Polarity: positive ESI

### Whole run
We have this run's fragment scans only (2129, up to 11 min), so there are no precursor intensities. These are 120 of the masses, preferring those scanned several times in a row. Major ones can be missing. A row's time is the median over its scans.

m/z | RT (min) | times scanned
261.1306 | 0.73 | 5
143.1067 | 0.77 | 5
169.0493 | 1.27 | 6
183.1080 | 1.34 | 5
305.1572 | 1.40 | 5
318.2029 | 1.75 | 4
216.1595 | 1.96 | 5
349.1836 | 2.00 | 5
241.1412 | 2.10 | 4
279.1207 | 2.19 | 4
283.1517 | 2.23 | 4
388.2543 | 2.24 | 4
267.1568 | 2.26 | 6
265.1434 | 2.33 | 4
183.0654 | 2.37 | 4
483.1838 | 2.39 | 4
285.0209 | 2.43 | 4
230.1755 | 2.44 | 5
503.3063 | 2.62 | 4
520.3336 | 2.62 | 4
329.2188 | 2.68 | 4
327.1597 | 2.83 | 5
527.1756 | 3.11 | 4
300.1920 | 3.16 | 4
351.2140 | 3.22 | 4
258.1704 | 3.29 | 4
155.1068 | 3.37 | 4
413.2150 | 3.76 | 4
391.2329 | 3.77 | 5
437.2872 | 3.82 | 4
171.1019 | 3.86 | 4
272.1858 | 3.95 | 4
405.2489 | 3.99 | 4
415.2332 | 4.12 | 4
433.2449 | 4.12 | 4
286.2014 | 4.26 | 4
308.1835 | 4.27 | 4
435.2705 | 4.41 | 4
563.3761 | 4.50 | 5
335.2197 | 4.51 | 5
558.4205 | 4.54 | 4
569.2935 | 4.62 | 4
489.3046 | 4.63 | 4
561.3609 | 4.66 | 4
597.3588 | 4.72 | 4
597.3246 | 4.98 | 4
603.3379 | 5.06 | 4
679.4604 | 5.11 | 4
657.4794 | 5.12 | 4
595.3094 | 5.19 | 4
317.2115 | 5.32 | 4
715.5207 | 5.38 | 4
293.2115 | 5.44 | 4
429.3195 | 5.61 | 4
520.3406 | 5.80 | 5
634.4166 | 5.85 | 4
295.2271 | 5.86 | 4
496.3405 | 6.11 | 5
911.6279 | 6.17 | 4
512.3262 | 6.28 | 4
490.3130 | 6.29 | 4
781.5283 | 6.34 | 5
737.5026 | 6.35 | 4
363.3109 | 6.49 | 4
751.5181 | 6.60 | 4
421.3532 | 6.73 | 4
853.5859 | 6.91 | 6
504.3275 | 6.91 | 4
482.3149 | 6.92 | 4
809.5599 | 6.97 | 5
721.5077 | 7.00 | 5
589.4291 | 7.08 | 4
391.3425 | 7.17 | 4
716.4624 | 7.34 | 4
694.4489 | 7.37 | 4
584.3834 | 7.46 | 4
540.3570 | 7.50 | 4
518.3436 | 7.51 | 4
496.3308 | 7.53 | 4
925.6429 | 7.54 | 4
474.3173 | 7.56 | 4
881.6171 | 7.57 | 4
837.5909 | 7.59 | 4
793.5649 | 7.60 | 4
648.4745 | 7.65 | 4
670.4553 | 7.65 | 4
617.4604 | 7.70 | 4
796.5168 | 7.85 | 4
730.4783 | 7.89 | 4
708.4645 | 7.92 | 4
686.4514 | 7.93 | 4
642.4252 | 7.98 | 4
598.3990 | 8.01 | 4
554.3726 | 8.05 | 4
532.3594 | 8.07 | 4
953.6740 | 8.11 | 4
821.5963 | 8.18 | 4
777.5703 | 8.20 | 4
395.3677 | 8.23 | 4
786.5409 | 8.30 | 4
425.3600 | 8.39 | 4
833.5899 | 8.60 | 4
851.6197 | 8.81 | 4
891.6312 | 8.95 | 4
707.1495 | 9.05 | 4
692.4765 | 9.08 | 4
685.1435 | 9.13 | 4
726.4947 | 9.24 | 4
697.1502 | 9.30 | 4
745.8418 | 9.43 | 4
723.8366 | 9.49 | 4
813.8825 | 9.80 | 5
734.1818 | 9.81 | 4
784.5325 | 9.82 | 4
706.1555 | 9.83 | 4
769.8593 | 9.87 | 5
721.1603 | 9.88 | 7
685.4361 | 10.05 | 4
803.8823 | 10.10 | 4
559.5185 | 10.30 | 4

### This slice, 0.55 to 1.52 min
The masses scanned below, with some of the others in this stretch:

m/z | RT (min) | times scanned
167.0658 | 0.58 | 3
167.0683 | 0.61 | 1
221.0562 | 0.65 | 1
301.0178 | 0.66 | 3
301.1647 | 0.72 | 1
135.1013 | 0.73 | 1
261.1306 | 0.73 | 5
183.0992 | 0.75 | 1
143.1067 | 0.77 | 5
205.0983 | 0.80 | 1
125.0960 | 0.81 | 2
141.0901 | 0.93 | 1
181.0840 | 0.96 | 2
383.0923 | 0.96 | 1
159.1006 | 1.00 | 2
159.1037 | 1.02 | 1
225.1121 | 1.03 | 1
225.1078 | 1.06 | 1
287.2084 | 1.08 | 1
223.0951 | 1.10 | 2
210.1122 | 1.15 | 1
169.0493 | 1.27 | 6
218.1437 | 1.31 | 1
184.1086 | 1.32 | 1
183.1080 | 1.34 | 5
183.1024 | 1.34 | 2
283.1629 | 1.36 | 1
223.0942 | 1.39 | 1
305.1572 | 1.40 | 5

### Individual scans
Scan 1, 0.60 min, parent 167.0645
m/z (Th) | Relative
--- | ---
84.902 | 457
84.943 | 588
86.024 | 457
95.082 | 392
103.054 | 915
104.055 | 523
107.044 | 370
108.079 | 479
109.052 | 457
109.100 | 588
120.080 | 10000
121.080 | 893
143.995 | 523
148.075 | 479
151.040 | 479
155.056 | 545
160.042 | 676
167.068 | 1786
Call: Small ions: 120.080 C8H10N+, 103.054 C8H7+. Possible markers: 120.080 (phenylalanine immonium).

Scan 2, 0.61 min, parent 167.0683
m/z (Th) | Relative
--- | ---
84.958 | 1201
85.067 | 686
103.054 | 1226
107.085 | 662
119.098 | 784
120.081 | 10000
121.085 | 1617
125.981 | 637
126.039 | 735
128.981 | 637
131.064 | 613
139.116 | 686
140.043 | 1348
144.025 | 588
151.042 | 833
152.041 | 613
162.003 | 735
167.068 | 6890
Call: Small ions: 107.085 C8H11+.

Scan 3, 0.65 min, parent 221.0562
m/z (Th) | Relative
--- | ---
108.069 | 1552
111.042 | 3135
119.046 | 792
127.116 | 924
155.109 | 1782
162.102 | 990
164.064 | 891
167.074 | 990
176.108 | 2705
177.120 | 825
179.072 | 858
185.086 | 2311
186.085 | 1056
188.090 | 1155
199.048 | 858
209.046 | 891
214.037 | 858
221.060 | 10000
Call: Not annotated.

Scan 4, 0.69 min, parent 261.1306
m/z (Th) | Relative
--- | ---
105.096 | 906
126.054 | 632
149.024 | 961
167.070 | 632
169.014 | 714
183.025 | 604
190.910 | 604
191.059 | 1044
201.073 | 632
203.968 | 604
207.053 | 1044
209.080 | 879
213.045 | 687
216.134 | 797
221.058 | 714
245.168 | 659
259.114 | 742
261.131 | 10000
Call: Tentative composition C10H22NaO6+. Another ion of the same compound would help confirm this.

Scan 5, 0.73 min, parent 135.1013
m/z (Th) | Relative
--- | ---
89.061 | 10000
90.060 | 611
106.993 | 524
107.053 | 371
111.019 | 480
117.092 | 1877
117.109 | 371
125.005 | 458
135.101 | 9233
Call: The ion is C6H15O3+. This scan alone may not settle the call.

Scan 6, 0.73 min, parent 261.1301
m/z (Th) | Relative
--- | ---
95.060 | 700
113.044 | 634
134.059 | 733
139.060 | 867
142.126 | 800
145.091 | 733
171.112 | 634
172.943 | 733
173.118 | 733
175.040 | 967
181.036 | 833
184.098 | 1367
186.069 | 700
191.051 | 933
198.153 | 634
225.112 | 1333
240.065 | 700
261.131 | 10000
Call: Tentative composition C10H22NaO6+. Another ion of the same compound would help confirm this.

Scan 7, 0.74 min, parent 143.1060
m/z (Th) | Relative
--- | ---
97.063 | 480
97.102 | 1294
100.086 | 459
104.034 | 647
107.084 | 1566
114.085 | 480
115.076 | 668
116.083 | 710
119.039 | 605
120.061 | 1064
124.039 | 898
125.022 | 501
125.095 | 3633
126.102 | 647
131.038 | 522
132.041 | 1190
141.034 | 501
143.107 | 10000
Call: The ion is C8H15O2+. This scan alone may not settle the call.

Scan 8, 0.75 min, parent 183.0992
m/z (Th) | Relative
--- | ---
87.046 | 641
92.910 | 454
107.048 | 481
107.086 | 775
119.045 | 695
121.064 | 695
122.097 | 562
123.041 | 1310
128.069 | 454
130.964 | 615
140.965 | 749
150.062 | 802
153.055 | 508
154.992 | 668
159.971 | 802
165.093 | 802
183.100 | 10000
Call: Likely inorganic or metal-containing ion. This scan alone may not settle the call.

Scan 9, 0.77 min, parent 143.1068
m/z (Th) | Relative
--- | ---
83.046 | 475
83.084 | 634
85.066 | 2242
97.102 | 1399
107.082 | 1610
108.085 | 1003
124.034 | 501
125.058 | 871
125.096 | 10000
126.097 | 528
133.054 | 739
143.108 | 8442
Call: Likely formula C8H14O2 ([M+H]+, ion C8H15O2+). This scan alone may not settle the call.
Candidates for C8H14O2 [M+H]+, with the chance of each: CCCC1CCCC(=O)O1 0.07 | gamma-Octanolactone, CCCCC1CCC(=O)O1 0.03 | 4-hydroxy-6-methylhept-3-en-2-one, CC(=O)C=C(O)CC(C)C 0.03 | none of these 0.87
Annotated peaks: 97.102 C7H13+ (loss of CH2O2) | 125.096 C8H13O+ (loss of H2O) | 143.108 C8H15O2+ (precursor)

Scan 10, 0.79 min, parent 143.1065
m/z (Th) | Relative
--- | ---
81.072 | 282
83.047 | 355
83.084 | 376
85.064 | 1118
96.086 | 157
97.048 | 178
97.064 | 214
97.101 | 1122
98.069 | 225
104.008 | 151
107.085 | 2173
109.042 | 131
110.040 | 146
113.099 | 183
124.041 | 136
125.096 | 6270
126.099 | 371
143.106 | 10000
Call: Likely formula C8H14O2 ([M+H]+, ion C8H15O2+). This scan alone may not settle the call.
Annotated peaks: 85.064 C5H9O+ (loss of C3H6O) | 97.101 C7H13+ (loss of CH2O2) | 107.085 C8H11+ (loss of 2 H2O) | 125.096 C8H13O+ (loss of H2O) | 143.106 C8H15O2+ (precursor)

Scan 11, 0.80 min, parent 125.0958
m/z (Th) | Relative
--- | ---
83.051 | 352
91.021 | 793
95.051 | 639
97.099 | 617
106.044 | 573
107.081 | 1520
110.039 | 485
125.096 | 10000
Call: Tentative composition C8H13O+.

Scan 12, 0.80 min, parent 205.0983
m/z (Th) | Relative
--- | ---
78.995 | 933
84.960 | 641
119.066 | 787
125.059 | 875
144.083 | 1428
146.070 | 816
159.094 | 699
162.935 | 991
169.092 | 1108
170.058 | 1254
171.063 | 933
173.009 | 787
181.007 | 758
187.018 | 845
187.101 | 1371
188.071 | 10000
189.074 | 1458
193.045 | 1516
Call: Losses from the precursor: NH3 to 188.071. Small ions: 125.059 C7H9O2+.

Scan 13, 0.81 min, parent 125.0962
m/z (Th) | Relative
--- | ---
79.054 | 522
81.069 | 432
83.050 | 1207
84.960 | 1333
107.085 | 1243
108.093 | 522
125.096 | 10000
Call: Likely formula C8H12O ([M+H]+, ion C8H13O+).
Candidates for C8H12O [M+H]+, with the chance of each: 3-propan-2-ylidenecyclopentan-1-one, CC(C)=C1CCC(=O)C1 0.05 | 3,5-Dimethyl-2-cyclohexen-1-one, CC1=CC(=O)CC(C)C1 0.04 | 2,4-dimethylcyclohex-2-en-1-one, CC1=CC(C)CCC1=O 0.04 | 1-(5-methylcyclopenten-1-yl)ethanone, CC(=O)C1=CCCC1C 0.03 | 2,3-Dimethyl-2-cyclohexen-1-one, CC1=C(C)C(=O)CCC1 0.03 | none of these 0.81
Annotated peaks: 79.054 C6H7+ (loss of C2H6O) | 81.069 C6H9+ (loss of C2H4O) | 83.050 C5H7O+ (loss of C3H6) | 107.085 C8H11+ (loss of H2O) | 125.096 C8H13O+ (precursor)

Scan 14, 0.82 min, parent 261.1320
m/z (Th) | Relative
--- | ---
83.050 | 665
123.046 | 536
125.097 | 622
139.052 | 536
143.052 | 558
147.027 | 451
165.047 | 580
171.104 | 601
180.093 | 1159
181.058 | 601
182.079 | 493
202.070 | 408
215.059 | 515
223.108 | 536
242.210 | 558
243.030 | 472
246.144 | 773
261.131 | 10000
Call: Tentative composition C10H22NaO6+. Another ion of the same compound would help confirm this.

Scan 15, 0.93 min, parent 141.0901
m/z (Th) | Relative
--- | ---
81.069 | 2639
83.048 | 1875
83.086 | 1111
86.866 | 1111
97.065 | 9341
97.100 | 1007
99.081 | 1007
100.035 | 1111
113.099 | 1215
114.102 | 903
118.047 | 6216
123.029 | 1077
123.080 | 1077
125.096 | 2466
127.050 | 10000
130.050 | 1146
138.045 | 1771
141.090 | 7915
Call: Losses from the precursor: H2O to 123.080, CO2 to 97.100, C2H4O2 to 81.069. Small ions: 125.096 C8H13O+, 97.100 C7H13+, 97.065 C6H9O+, 83.086 C6H11+, 81.069 C6H9+.

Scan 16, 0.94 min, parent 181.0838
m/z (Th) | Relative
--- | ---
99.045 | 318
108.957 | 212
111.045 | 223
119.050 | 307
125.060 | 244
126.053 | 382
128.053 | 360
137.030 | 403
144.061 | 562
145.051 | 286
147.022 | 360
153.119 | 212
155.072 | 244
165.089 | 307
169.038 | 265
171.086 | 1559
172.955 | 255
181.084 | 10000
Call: Tentative composition C8H14NaO3+. This scan alone may not settle the call.

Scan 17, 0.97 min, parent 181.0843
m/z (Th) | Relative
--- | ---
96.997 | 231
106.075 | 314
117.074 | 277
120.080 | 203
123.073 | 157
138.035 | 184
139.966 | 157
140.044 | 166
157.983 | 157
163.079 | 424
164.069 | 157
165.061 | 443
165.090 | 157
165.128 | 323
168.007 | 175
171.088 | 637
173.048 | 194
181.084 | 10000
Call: Small ions: 120.080 C8H10N+. Possible markers: 120.080 (phenylalanine immonium).

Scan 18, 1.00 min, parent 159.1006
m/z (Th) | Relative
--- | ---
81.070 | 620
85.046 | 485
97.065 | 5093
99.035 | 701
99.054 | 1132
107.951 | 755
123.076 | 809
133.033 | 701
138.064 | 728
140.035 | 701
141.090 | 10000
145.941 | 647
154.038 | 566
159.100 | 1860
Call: Likely formula C8H14O3 ([M+H]+, ion C8H15O3+). This scan alone may not settle the call.
Annotated peaks: 81.070 C6H9+ (loss of C2H6O3) | 97.065 C6H9O+ (loss of C2H6O2) | 141.090 C8H13O2+ (loss of H2O) | 159.100 C8H15O3+ (precursor)

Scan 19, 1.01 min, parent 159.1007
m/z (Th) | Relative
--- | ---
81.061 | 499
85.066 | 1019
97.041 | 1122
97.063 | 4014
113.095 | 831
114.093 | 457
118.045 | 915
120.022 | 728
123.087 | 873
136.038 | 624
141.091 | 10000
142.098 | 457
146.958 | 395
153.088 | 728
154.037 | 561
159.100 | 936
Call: Likely formula C8H14O3 ([M+H]+, ion C8H15O3+). This scan alone may not settle the call.
Annotated peaks: 113.095 C7H13O+ (loss of CH2O2) | 141.091 C8H13O2+ (loss of H2O) | 159.100 C8H15O3+ (precursor)

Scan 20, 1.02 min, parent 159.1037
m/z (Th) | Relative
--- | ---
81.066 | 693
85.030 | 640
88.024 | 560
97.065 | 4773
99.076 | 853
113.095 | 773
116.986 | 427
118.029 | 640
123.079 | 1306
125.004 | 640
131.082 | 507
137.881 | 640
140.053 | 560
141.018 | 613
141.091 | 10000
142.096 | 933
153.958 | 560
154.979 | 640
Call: Small ions: 141.091 C8H13O2+, 97.065 C6H9O+.

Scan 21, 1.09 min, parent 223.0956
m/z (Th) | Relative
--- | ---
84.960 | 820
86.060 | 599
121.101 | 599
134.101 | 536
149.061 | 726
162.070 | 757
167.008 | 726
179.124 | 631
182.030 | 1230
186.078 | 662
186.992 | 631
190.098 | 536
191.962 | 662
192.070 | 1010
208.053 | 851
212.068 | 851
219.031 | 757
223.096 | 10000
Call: Tentative composition C12H15O4+. This scan alone may not settle the call.

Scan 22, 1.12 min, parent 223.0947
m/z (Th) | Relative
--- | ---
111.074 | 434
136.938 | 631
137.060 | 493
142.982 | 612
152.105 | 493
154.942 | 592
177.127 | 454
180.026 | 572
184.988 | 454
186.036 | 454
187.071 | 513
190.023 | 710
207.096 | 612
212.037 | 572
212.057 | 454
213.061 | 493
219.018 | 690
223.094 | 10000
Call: Tentative composition C10H16NaO4+. This scan alone may not settle the call.

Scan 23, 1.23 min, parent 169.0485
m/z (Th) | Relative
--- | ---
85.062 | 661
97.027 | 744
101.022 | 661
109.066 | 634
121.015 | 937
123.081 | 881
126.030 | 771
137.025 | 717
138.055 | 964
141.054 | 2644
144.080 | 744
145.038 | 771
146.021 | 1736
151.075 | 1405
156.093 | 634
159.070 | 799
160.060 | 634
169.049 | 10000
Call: Losses from the precursor: CO to 141.054. Small ions: 141.054 C7H9O3+.

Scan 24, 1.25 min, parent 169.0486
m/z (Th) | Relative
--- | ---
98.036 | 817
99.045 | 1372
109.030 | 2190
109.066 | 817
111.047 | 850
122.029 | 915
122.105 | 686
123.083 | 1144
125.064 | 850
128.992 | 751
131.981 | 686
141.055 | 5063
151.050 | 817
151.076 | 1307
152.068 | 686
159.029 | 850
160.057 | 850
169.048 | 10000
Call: Tentative composition C8H9O4+. This scan alone may not settle the call.

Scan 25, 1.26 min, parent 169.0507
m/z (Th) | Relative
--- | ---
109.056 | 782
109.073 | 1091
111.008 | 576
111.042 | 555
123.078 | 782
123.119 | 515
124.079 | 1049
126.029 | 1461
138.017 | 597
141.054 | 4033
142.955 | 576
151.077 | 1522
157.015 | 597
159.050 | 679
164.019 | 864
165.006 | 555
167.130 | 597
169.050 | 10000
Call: Losses from the precursor: CO to 141.054. Small ions: 141.054 C7H9O3+, 111.008 C5H3O3+.

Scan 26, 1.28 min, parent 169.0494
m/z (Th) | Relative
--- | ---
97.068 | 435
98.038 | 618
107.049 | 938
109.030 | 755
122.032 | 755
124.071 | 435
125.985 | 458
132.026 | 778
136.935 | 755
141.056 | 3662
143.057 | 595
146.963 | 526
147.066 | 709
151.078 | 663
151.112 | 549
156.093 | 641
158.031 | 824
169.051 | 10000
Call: Small ions: 107.049 C7H7O+.

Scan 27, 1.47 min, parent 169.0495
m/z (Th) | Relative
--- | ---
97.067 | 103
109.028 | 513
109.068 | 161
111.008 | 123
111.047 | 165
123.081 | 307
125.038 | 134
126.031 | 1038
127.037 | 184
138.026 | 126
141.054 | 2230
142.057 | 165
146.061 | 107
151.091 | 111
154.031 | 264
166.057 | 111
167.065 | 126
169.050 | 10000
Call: Likely formula C8H8O4 ([M+H]+, ion C8H9O4+). This scan alone may not settle the call.
Candidates for C8H8O4 [M+H]+, with the chance of each: 2,6-Dimethoxyquinone, COC1=CC(=O)C=C(OC)C1=O 0.16 | 2,5-Dimethoxy-1,4-benzoquinone, COC1=CC(=O)C(OC)=CC1=O 0.12 | 4,5-dimethoxycyclohexa-3,5-diene-1,2-dione, COC1=CC(=O)C(=O)C=C1OC 0.05 | 3,5-dimethoxycyclohexa-3,5-diene-1,2-dione, COC1=CC(=O)C(=O)C(OC)=C1 0.03 | none of these 0.64
Annotated peaks: 109.028 C6H5O2+ (loss of C2H4O2) | 111.008 C5H3O3+ (loss of C3H6O) | 126.031 C6H6O3+• | 141.054 C7H9O3+ (loss of CO) | 169.050 C8H9O4+ (precursor)

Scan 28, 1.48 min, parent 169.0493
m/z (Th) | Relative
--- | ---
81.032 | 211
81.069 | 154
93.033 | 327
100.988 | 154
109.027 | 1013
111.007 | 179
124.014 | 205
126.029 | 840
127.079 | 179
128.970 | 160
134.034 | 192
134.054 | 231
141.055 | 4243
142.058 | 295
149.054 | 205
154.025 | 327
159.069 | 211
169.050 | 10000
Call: Likely formula C8H8O4 ([M+H]+, ion C8H9O4+). This scan alone may not settle the call.
Candidates for C8H8O4 [M+H]+, with the chance of each: 2,6-Dimethoxyquinone, COC1=CC(=O)C=C(OC)C1=O 0.16 | 2,5-Dimethoxy-1,4-benzoquinone, COC1=CC(=O)C(OC)=CC1=O 0.12 | 4,5-dimethoxycyclohexa-3,5-diene-1,2-dione, COC1=CC(=O)C(=O)C=C1OC 0.05 | 3,5-dimethoxycyclohexa-3,5-diene-1,2-dione, COC1=CC(=O)C(=O)C(OC)=C1 0.03 | none of these 0.64
Annotated peaks: 93.033 C6H5O+ (loss of C2H4O3) | 109.027 C6H5O2+ (loss of C2H4O2) | 111.007 C5H3O3+ (loss of C3H6O) | 141.055 C7H9O3+ (loss of CO) | 169.050 C8H9O4+ (precursor)

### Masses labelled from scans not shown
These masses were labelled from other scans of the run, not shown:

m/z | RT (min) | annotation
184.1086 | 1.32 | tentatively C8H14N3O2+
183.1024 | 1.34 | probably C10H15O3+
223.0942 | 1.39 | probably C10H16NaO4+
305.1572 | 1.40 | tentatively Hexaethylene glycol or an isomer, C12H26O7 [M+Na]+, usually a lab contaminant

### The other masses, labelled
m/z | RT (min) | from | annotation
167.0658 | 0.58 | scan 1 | unknown
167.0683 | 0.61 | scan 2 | unknown
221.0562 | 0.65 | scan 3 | unknown
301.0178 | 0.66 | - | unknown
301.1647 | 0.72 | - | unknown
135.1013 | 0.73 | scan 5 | probably C6H15O3+
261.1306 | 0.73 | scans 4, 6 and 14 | tentatively C10H22NaO6+
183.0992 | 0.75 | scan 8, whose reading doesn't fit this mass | unknown
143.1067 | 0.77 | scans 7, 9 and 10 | probably C8H14O2 [M+H]+
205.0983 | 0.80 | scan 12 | unknown
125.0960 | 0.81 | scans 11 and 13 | probably C8H12O [M+H]+
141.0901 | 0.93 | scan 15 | unknown
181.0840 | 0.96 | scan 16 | tentatively C8H14NaO3+
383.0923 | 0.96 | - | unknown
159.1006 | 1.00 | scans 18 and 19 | probably C8H14O3 [M+H]+
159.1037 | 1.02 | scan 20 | unknown
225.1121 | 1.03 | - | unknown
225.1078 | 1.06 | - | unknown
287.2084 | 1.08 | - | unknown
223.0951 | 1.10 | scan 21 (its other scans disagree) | tentatively C12H15O4+
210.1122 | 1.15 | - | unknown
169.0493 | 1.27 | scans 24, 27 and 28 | probably C8H8O4 [M+H]+
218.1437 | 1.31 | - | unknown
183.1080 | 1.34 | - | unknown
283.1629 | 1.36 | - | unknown